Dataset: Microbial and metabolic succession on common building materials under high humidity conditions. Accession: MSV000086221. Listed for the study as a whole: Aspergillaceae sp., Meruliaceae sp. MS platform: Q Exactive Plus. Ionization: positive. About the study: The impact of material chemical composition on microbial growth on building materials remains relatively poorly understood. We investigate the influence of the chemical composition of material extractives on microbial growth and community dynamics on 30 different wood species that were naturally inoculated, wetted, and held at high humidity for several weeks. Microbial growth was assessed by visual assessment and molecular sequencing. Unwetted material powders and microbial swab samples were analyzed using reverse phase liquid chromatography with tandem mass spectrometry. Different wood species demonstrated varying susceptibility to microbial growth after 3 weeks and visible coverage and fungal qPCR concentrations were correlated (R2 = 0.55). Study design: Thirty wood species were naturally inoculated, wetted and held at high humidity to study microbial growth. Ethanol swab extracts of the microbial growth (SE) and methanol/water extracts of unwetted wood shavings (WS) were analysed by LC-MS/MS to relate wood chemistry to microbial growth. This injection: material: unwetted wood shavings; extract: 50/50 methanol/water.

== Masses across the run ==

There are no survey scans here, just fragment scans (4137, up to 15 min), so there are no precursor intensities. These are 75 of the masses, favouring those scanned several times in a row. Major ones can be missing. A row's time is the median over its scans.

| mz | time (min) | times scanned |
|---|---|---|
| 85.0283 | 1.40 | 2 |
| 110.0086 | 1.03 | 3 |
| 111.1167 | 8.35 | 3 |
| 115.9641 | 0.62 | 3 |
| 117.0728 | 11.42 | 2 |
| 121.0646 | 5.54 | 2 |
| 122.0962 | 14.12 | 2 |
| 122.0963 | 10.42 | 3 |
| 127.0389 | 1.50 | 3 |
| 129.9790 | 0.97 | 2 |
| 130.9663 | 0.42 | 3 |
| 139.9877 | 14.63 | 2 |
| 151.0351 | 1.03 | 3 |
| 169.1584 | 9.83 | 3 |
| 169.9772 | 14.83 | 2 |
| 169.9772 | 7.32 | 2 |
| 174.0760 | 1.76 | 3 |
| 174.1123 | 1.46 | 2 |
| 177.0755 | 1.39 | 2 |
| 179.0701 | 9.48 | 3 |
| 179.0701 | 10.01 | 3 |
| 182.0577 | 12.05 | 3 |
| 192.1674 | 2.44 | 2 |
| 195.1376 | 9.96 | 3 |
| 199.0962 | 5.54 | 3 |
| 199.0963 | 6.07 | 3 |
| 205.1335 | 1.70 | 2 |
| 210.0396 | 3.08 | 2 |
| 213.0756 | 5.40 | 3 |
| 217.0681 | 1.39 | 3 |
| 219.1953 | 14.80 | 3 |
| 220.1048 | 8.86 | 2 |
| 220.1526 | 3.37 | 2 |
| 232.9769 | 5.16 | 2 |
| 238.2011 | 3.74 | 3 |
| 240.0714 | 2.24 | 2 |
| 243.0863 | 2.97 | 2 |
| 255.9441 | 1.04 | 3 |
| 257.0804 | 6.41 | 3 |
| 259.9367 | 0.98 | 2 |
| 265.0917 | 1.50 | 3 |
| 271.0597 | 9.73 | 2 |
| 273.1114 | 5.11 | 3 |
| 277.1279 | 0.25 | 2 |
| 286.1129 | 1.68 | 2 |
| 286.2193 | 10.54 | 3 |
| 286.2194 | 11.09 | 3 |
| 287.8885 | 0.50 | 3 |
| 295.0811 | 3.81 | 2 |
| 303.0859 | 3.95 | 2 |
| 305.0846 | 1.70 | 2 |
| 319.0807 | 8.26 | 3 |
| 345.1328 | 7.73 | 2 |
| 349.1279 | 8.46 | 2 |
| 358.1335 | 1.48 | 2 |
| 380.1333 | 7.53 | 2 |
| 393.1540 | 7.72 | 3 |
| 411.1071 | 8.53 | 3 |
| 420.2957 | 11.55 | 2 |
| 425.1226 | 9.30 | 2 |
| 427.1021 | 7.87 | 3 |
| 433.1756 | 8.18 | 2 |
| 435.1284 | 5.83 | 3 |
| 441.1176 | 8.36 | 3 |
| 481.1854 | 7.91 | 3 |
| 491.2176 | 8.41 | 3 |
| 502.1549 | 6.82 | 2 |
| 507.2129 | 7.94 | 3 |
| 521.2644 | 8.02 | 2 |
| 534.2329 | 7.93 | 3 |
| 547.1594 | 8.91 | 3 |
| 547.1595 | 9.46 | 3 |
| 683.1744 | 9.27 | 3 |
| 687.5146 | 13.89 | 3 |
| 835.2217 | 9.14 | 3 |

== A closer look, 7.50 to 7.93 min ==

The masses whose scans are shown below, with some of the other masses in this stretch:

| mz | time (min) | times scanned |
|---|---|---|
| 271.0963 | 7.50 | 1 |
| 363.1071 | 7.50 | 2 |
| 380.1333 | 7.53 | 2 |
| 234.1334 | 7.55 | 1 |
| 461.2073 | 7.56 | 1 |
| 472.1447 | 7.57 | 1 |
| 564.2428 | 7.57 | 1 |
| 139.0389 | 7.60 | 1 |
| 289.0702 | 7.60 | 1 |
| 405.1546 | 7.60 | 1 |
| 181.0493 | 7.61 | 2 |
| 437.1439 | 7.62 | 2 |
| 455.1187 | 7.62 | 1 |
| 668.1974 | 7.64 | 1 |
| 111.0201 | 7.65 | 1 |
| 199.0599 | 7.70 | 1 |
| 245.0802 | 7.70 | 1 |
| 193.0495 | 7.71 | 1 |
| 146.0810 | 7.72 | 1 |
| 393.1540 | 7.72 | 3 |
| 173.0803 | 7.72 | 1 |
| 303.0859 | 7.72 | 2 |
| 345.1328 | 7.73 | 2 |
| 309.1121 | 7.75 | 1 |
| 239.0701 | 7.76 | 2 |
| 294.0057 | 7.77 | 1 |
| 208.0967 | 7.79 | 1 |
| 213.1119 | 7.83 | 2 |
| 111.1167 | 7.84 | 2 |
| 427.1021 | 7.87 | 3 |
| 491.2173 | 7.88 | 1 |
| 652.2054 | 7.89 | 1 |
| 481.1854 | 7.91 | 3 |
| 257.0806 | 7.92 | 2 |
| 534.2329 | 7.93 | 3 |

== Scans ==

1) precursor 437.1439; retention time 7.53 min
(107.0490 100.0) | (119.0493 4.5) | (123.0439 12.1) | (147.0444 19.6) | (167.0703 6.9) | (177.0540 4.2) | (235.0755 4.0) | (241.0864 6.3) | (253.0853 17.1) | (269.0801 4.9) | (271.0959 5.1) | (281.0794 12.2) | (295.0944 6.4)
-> Tentative: Coatlin A (C21H24O10, [M+H]+), O=C(c1ccc(O)c(C2OC(CO)C(O)C(O)C2O)c1O)C(O)Cc1ccc(O)cc1, or a close isomer. Alternative with the same formula: O=C(Cc1ccc(O)cc1)C(O)c1ccc(O)c(C2OC(CO)C(O)C(O)C2O)c1O. (Phenylpropanoids and polyketides / Linear 1,3-diarylpropanoids).
Assigned peaks:
271.0959 C16H15O4+
253.0853 C16H13O3+
241.0864 C15H13O3+
235.0755 C16H11O2+
177.0540 C10H9O3+
147.0444 C9H7O2+
123.0439 C7H7O2+
119.0493 C8H7O+
107.0490 C7H7O+

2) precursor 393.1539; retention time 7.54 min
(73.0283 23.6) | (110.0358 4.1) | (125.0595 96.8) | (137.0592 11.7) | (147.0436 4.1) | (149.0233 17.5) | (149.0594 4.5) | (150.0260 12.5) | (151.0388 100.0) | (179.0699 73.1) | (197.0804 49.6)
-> Ion formula C20H25O8+; adduct and structure open. (p = 1.00). Class: Organooxygen compounds.
Assigned peaks:
197.0804 C10H13O4+
179.0699 C10H11O3+
151.0388 C8H7O3+
149.0594 C9H9O2+
149.0233 C8H5O3+
147.0436 C9H7O2+
137.0592 C8H9O2+
125.0595 C7H9O2+
73.0283 C3H5O2+

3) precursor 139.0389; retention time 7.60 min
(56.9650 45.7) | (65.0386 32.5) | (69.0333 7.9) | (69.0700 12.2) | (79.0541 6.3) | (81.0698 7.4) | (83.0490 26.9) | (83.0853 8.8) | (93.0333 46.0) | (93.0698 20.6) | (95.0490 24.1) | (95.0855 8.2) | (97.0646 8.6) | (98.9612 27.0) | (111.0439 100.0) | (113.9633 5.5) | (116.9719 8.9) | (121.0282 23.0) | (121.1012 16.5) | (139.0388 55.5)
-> Ion formula C7H7O3+; adduct and structure open. (p = 1.00).
Assigned peaks:
139.0388 C7H7O3+ precursor
121.0282 C7H5O2+
111.0439 C6H7O2+
95.0490 C6H7O+
93.0333 C6H5O+
83.0490 C5H7O+
69.0333 C4H5O+
65.0386 C5H5+

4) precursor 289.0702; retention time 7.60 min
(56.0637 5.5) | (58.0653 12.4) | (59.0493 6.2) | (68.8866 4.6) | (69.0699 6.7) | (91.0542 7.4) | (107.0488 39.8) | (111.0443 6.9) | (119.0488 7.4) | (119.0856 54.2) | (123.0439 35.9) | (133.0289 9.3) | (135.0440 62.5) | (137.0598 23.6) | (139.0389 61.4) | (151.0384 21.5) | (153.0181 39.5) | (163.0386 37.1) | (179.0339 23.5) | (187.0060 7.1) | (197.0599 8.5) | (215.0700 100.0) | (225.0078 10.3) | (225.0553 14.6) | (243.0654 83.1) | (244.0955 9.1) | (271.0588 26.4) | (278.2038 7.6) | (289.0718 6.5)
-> Ion formula C15H13O6+; adduct and structure open. (p = 1.00).
Assigned peaks:
289.0718 C15H13O6+ precursor
271.0588 C15H11O5+
243.0654 C14H11O4+
225.0553 C14H9O3+
215.0700 C13H11O3+
197.0599 C13H9O2+
179.0339 C9H7O4+
163.0386 C9H7O3+
153.0181 C7H5O4+
151.0384 C8H7O3+
139.0389 C7H7O3+
137.0598 C8H9O2+
135.0440 C8H7O2+
133.0289 C8H5O2+
123.0439 C7H7O2+
119.0488 C8H7O+
111.0443 C6H7O2+
107.0488 C7H7O+
91.0542 C7H7+
59.0493 C3H7O+

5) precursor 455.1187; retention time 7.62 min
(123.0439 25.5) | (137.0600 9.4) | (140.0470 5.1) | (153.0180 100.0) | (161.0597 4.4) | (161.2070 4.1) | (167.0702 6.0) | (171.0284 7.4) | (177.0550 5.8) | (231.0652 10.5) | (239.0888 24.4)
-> Ion formula probably C20H23O12+. A better scan would help confirm this. (p = 0.84).
Assigned peaks:
231.0652 C13H11O4+
177.0550 C10H9O3+
171.0284 C7H7O5+
167.0702 C9H11O3+
161.0597 C10H9O2+
153.0180 C7H5O4+
137.0600 C8H9O2+
123.0439 C7H7O2+

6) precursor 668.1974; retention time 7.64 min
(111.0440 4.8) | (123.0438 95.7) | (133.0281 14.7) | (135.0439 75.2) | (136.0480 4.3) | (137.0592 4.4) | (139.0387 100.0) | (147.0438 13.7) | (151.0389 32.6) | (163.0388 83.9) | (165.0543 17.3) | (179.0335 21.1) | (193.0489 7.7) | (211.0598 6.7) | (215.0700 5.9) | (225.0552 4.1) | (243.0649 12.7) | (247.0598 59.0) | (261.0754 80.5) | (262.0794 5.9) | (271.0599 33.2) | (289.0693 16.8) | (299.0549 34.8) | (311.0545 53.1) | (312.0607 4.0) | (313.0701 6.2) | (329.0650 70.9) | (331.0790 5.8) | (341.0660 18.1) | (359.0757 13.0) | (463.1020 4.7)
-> Ion formula probably C33H34NO14+. (p = 0.81).
Assigned peaks:
463.1020 C25H19O9+
359.0757 C18H15O8+
341.0660 C18H13O7+
329.0650 C17H13O7+
313.0701 C17H13O6+
311.0545 C17H11O6+
299.0549 C16H11O6+
289.0693 C15H13O6+
271.0599 C15H11O5+
261.0754 C14H13O5+
247.0598 C13H11O5+
243.0649 C14H11O4+
225.0552 C14H9O3+
215.0700 C13H11O3+
211.0598 C10H11O5+
193.0489 C10H9O4+
179.0335 C9H7O4+
165.0543 C9H9O3+
163.0388 C9H7O3+
151.0389 C8H7O3+
147.0438 C9H7O2+
139.0387 C7H7O3+
137.0592 C8H9O2+
135.0439 C8H7O2+
133.0281 C8H5O2+
123.0438 C7H7O2+
111.0440 C6H7O2+

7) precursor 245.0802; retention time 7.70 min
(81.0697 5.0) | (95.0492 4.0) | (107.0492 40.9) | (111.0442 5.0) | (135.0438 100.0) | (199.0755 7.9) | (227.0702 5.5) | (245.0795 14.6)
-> Formula C14H12O4, ion [M+H]+. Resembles piceatannol (c1cc(O)c(O)cc1C=Cc1cc(O)cc(O)c1) but not peak for peak; possibly an isomer. Compound class: Stilbenes.
Assigned peaks:
245.0795 C14H13O4+ precursor
227.0702 C14H11O3+
199.0755 C13H11O2+
135.0438 C8H7O2+
111.0442 C6H7O2+
107.0492 C7H7O+

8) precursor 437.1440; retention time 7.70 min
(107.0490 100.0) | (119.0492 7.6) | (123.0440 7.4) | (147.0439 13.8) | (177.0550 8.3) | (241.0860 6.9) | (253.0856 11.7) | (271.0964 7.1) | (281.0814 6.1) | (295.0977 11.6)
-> Formula C21H24O10, ion [M+H]+. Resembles Coatlin A (c1(O)ccc(C(=O)C(O)Cc2ccc(O)cc2)c(O)c1C1OC(CO)C(O)C(O)C1O) but not peak for peak; possibly an isomer. Could also be O=C(Cc1ccc(O)cc1)C(O)c1ccc(O)c(C2OC(CO)C(O)C(O)C2O)c1O. Belongs to Linear 1,3-diarylpropanoids.
Assigned peaks:
271.0964 C16H15O4+
253.0856 C16H13O3+
241.0860 C15H13O3+
177.0550 C10H9O3+
147.0439 C9H7O2+
123.0440 C7H7O2+
119.0492 C8H7O+
107.0490 C7H7O+

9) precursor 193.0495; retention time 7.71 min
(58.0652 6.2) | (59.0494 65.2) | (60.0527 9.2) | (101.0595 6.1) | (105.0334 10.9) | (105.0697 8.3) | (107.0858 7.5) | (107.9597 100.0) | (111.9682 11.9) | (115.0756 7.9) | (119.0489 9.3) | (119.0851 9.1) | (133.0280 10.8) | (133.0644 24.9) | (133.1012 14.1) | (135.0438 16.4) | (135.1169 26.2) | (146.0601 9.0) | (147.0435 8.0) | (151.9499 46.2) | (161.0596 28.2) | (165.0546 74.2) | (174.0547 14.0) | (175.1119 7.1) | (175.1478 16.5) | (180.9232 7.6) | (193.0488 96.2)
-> Ion formula probably C10H9O4+.

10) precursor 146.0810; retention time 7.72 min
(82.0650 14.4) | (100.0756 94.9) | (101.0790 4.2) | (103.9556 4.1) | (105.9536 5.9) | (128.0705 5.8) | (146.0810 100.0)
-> Ion C6H12NO3+, likely [M+H]+ of C6H11NO3; structure open. (p = 0.98). Class: Carboxylic acids and derivatives.
Assigned peaks:
146.0810 C6H12NO3+ precursor
128.0705 C6H10NO2+
100.0756 C5H10NO+
82.0650 C5H8N+
Ranked candidates for C6H11NO3 [M+H]+:
CN1CC(O)CC1C(=O)O 6%
O=C(O)C1CCC(O)CN1 6%
O=C(O)C1CC(O)CCN1 3%
something else 85%

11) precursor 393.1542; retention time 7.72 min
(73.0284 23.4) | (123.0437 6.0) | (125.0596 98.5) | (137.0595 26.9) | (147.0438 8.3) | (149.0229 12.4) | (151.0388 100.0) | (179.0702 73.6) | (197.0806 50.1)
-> Ion formula C20H25O8+; adduct and structure open. (p = 1.00). Class: Organooxygen compounds.
Assigned peaks:
197.0806 C10H13O4+
179.0702 C10H11O3+
151.0388 C8H7O3+
149.0229 C8H5O3+
147.0438 C9H7O2+
137.0595 C8H9O2+
125.0596 C7H9O2+
123.0437 C7H7O2+
73.0284 C3H5O2+

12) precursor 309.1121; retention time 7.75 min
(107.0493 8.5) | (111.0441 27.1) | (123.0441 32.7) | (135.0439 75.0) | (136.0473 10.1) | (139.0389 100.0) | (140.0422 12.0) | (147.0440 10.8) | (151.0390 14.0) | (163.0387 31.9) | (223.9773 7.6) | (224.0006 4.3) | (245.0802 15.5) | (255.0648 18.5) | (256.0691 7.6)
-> Ion C19H17O4+, likely [M+H]+ of C19H16O4; structure open. (p = 0.78).
Assigned peaks:
255.0648 C15H11O4+
245.0802 C14H13O4+
163.0387 C9H7O3+
151.0390 C8H7O3+
147.0440 C9H7O2+
139.0389 C7H7O3+
135.0439 C8H7O2+
123.0441 C7H7O2+
111.0441 C6H7O2+
107.0493 C7H7O+

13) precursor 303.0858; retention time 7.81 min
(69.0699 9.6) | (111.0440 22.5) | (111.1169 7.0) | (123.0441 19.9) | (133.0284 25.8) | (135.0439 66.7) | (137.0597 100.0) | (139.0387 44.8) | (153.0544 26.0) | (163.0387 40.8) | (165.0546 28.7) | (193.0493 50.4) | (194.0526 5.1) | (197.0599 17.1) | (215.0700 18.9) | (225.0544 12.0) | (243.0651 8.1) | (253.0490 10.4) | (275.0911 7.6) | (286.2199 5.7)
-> Ion C16H15O6+, likely [M+H]+ of C16H14O6; structure open. (p = 0.99).
Assigned peaks:
275.0911 C15H15O5+
253.0490 C15H9O4+
243.0651 C14H11O4+
225.0544 C14H9O3+
215.0700 C13H11O3+
197.0599 C13H9O2+
193.0493 C10H9O4+
165.0546 C9H9O3+
163.0387 C9H7O3+
153.0544 C8H9O3+
139.0387 C7H7O3+
137.0597 C8H9O2+
135.0439 C8H7O2+
133.0284 C8H5O2+
123.0441 C7H7O2+
111.0440 C6H7O2+
69.0699 C5H9+

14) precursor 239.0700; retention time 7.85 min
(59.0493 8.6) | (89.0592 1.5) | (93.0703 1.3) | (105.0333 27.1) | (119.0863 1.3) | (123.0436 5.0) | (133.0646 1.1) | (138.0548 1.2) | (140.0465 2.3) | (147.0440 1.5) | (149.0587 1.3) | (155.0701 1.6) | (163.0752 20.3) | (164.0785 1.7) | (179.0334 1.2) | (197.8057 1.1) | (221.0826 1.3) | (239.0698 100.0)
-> Ion formula C15H11O3+; adduct and structure open. (p = 0.98).
Assigned peaks:
239.0698 C15H11O3+ precursor
147.0440 C9H7O2+
123.0436 C7H7O2+
105.0333 C7H5O+

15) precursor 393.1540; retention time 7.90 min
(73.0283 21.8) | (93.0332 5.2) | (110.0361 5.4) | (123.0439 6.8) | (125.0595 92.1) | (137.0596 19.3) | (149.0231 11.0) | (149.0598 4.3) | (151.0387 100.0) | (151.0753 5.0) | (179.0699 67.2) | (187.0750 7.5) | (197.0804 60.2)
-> Ion formula C20H25O8+; adduct and structure open. (p = 1.00). Class: Organooxygen compounds.
Assigned peaks:
197.0804 C10H13O4+
187.0750 C12H11O2+
179.0699 C10H11O3+
151.0753 C9H11O2+
151.0387 C8H7O3+
149.0598 C9H9O2+
149.0231 C8H5O3+
137.0596 C8H9O2+
125.0595 C7H9O2+
123.0439 C7H7O2+
93.0332 C6H5O+
73.0283 C3H5O2+

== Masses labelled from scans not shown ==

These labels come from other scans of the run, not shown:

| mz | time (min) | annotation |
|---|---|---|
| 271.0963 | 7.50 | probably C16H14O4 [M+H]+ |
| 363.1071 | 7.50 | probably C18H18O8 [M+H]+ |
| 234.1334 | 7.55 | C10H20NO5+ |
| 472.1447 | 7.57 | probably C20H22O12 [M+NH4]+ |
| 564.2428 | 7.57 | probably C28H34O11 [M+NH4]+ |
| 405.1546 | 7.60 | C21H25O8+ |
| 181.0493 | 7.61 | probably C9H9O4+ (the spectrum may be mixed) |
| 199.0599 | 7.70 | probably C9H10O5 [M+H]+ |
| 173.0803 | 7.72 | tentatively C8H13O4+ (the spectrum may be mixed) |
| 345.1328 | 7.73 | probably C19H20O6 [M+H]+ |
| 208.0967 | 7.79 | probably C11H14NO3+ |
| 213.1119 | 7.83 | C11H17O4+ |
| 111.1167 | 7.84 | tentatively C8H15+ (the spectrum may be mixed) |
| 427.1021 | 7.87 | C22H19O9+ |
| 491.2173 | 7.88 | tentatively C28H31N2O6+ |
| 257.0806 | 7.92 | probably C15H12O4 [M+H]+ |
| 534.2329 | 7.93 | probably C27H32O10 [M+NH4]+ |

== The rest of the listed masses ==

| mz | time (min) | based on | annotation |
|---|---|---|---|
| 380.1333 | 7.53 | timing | probably [M+NH4]+ of the molecule that gives 363.1071 (C18H18O8) |
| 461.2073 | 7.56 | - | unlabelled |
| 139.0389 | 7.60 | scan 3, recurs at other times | C7H7O3+ (perhaps background, or a peak's tail) |
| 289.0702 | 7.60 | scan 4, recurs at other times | C15H13O6+ (perhaps background, or a peak's tail) |
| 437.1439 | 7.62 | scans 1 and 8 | tentatively Coatlin A or an isomer, C21H24O10 [M+H]+ |
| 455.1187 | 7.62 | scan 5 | tentatively C20H23O12+ |
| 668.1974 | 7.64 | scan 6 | tentatively C33H34NO14+ |
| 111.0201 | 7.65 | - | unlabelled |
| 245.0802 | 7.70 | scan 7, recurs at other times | tentatively piceatannol or an isomer, C14H12O4 [M+H]+ (perhaps background, or a peak's tail) |
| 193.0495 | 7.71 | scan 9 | tentatively C10H9O4+ |
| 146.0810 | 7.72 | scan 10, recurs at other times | probably C6H11NO3 [M+H]+ (perhaps background, or a peak's tail) |
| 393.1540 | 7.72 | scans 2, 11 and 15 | C20H25O8+ |
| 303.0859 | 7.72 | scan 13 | probably C16H14O6 [M+H]+ |
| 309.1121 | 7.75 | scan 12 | probably C19H16O4 [M+H]+ |
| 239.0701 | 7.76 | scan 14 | C15H11O3+ |
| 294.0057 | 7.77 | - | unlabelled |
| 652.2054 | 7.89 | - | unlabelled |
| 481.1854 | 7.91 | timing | probably [M+H-2H2O]+ of the molecule that gives 534.2329 (C27H32O10) |

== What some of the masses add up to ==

- At 7.50 min, 2 masses probably come from one molecule, C18H18O8: 363.1071 [M+H]+ and 380.1333 [M+NH4]+.
- At 7.93 min, 2 masses probably come from one molecule, C27H32O10: 534.2329 [M+NH4]+ and 481.1854 [M+H-2H2O]+.